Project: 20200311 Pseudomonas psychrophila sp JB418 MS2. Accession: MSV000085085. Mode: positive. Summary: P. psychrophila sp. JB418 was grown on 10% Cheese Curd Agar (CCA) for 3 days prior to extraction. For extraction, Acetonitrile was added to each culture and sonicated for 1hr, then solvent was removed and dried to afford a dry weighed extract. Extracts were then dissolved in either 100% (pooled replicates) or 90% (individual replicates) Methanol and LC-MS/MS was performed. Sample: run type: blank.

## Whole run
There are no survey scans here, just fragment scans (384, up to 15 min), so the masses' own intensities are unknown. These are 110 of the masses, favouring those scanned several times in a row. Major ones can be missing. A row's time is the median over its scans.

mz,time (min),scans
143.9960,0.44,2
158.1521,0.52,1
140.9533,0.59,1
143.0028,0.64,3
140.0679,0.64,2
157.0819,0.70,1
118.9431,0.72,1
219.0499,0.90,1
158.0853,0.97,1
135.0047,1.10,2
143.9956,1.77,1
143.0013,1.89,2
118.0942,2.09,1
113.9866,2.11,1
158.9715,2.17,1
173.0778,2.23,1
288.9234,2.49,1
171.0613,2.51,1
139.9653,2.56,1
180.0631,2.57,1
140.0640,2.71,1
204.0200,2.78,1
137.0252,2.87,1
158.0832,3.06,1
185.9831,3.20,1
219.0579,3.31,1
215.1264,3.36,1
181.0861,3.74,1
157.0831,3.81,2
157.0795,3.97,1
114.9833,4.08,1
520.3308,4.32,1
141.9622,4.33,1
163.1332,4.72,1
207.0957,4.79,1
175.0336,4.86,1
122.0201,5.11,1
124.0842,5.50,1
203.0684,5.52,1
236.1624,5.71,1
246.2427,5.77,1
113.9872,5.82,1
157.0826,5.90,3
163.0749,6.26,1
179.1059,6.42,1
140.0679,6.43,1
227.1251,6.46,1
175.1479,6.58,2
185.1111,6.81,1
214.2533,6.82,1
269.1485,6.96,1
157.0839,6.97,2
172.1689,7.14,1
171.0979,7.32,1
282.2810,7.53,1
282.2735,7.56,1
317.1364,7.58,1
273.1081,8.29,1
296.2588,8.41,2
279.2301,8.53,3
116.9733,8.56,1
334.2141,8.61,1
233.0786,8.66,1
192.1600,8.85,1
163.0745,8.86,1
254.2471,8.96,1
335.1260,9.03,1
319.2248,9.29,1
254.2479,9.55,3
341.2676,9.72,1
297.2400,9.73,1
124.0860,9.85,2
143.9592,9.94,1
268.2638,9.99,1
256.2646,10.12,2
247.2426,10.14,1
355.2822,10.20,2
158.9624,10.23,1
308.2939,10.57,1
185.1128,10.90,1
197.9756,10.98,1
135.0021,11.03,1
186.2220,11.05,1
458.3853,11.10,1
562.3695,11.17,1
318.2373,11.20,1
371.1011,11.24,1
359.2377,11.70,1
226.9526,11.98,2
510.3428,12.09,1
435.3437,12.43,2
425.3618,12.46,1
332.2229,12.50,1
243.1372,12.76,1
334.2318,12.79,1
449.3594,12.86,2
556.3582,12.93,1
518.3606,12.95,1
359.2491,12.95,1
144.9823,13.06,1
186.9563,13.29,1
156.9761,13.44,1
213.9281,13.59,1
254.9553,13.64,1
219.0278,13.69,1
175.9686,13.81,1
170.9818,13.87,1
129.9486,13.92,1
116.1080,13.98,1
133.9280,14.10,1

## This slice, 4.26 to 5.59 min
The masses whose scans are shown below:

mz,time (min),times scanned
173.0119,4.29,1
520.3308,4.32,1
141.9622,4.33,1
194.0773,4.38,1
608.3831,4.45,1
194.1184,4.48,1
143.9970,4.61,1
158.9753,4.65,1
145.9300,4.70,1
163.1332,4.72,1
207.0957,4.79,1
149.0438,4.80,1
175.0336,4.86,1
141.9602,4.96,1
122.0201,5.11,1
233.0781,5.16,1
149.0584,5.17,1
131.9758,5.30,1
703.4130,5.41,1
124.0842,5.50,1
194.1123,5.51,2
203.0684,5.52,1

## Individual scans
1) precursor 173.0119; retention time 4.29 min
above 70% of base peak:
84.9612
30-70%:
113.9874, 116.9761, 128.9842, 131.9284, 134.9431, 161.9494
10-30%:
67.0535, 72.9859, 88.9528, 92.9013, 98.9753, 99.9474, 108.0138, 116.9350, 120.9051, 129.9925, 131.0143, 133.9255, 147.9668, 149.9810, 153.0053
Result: Mass differences fit HF to 153.0053.

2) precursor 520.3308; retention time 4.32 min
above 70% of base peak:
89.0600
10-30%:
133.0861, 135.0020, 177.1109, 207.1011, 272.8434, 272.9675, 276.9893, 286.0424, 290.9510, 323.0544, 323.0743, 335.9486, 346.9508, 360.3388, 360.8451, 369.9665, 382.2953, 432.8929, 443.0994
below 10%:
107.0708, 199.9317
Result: [M+NH4]+ of C22H46O12, probably undecaethylene glycol, OCCOCCOCCOCCOCCOCCOCCOCCOCCOCCOCCO.

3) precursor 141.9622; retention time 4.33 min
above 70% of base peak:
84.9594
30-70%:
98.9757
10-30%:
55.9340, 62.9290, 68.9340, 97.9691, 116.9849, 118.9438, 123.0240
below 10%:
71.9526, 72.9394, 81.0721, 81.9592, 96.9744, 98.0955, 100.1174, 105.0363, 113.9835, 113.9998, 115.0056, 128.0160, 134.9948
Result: No annotation.

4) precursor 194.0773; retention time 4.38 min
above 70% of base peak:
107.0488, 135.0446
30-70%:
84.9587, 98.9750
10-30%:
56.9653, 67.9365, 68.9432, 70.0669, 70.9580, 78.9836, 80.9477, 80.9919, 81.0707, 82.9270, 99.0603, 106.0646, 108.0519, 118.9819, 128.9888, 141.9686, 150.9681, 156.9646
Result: No confident match or formula.

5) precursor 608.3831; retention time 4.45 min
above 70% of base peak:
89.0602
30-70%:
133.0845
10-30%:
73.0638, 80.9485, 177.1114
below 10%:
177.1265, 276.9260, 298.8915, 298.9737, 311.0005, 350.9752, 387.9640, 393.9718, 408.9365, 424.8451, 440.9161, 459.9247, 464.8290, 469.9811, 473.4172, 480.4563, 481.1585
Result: [M+NH4]+ of C26H54O14, probably HO-PEG13-OH, OCCOCCOCCOCCOCCOCCOCCOCCOCCOCCOCCOCCOCCO. Confidence 0.83.
Ranked candidates for C26H54O14 [M+NH4]+:
- HO-PEG13-OH, OCCOCCOCCOCCOCCOCCOCCOCCOCCOCCOCCOCCOCCO (83%)
- not listed (17%)
Annotated peaks:
- 177.1265 C12H17O+
- 177.1114 C8H17O4+
- 89.0602 C4H9O2+
- 73.0638 C4H9O+

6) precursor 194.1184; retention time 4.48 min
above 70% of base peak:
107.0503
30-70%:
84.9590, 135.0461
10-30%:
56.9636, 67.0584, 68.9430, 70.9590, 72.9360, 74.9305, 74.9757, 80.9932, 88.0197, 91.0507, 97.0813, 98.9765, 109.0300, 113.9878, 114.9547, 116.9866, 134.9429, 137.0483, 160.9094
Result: Likely formula C11H15NO2 ([M+H]+, ion C11H16NO2+). Some main peaks are unassigned, so the spectrum may be mixed.

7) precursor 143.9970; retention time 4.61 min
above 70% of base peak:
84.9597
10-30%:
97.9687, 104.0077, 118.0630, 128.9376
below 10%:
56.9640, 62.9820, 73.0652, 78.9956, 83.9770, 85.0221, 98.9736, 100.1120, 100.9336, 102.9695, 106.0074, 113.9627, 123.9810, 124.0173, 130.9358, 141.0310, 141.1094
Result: Not annotated.

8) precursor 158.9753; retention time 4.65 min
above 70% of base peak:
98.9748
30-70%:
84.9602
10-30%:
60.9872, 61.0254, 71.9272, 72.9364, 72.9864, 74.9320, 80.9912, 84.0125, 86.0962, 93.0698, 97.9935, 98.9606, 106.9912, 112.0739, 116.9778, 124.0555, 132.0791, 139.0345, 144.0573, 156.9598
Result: Unassigned.

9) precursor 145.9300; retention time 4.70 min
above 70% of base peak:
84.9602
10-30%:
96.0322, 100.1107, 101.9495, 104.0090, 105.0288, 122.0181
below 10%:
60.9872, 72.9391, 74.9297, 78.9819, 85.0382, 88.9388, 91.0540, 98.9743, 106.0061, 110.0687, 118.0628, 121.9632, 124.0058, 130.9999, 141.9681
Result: No confident match or formula.

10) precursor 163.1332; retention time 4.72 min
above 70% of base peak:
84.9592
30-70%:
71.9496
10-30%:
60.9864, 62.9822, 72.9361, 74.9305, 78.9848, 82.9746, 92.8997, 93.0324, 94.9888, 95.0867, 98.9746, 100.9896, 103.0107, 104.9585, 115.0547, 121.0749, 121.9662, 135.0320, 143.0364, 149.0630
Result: Ion formula probably C8H19O3+. Some main peaks are unassigned, so the spectrum may be mixed.

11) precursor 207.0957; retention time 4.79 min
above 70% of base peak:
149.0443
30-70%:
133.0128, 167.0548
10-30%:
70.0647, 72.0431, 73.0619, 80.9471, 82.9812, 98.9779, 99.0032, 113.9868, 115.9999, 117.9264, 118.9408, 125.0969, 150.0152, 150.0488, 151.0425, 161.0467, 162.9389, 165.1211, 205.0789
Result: No confident match or formula.

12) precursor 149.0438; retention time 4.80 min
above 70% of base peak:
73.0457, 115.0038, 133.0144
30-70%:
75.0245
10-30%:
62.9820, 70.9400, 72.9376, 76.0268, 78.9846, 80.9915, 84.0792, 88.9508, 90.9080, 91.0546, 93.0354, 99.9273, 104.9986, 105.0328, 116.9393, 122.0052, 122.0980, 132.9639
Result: Possibly a dimer of the ion at 75.0245.

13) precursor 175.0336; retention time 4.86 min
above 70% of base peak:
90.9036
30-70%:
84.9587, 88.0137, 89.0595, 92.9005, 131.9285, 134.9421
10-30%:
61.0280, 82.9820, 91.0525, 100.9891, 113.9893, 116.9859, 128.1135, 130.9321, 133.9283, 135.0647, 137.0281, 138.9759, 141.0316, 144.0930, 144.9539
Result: Unassigned.

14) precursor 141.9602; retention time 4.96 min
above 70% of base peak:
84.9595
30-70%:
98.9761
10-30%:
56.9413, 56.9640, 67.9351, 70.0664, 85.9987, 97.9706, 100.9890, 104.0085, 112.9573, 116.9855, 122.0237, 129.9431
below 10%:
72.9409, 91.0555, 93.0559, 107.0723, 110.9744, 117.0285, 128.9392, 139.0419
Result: Mass differences fit CO2 to 97.9706.

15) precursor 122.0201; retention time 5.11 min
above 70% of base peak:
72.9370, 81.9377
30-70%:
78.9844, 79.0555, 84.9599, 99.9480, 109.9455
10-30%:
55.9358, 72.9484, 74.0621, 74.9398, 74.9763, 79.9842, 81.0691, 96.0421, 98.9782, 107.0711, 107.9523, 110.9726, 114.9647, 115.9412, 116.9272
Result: Unassigned.

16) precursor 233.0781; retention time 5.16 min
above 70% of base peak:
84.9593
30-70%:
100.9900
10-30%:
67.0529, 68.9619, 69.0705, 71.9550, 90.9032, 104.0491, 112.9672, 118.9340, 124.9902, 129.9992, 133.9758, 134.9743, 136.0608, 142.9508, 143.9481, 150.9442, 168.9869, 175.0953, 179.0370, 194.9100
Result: Ion formula probably C11H14NaO4+. This spectrum alone may not be enough to confirm it. Some main peaks are unassigned, so the spectrum may be mixed.

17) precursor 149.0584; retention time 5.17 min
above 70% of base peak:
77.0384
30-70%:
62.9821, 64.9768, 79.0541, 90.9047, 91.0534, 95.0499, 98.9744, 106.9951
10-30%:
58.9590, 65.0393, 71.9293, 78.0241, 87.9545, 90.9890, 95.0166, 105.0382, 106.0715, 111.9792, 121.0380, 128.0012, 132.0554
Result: Unassigned.

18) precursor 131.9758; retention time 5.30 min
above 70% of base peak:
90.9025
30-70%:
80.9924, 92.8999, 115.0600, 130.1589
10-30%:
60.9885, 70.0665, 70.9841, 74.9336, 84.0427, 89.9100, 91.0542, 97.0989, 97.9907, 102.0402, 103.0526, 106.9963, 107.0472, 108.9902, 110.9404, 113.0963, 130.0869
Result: No annotation.

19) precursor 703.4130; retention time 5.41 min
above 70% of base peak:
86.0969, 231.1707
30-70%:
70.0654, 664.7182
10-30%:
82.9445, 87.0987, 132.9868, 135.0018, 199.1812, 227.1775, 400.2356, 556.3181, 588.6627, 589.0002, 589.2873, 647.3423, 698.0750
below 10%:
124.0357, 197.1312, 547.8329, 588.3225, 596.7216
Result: Not annotated.

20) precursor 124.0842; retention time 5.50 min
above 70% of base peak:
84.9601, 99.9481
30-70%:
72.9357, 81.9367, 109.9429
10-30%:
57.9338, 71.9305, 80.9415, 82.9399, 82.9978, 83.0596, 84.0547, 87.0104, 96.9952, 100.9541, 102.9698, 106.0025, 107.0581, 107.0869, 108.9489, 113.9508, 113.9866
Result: Mass differences fit NH3 to 107.0581.

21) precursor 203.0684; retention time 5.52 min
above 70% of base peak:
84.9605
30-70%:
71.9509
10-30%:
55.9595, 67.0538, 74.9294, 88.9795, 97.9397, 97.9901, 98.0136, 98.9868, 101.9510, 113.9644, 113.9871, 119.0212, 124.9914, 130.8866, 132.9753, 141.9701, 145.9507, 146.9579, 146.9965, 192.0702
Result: Unassigned.

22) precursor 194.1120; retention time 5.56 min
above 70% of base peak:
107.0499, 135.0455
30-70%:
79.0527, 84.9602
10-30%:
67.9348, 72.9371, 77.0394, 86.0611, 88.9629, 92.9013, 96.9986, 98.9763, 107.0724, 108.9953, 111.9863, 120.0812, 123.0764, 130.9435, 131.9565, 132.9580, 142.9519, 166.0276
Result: No annotation.

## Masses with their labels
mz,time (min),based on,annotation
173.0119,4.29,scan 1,unassigned
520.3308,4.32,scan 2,"likely undecaethylene glycol, C22H46O12 [M+NH4]+, usually a lab contaminant"
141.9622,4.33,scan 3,unassigned
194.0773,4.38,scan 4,unassigned
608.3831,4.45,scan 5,"likely HO-PEG13-OH, C26H54O14 [M+NH4]+, usually a lab contaminant"
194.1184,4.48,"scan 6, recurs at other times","probably C11H15NO2 [M+H]+ (the spectrum may be mixed) (perhaps background, or a peak's tail)"
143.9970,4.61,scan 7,unassigned
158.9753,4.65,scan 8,unassigned
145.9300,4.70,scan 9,unassigned
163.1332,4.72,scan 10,tentatively C8H19O3+ (the spectrum may be mixed)
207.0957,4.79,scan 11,unassigned
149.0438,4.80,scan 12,unassigned
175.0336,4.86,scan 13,unassigned
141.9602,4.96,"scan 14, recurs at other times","unassigned (perhaps background, or a peak's tail)"
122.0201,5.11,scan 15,unassigned
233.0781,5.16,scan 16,tentatively C11H14NaO4+ (the spectrum may be mixed)
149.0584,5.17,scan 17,unassigned
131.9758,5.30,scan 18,unassigned
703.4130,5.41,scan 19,unassigned
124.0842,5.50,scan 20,unassigned
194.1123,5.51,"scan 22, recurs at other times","unassigned (perhaps background, or a peak's tail)"
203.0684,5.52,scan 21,unassigned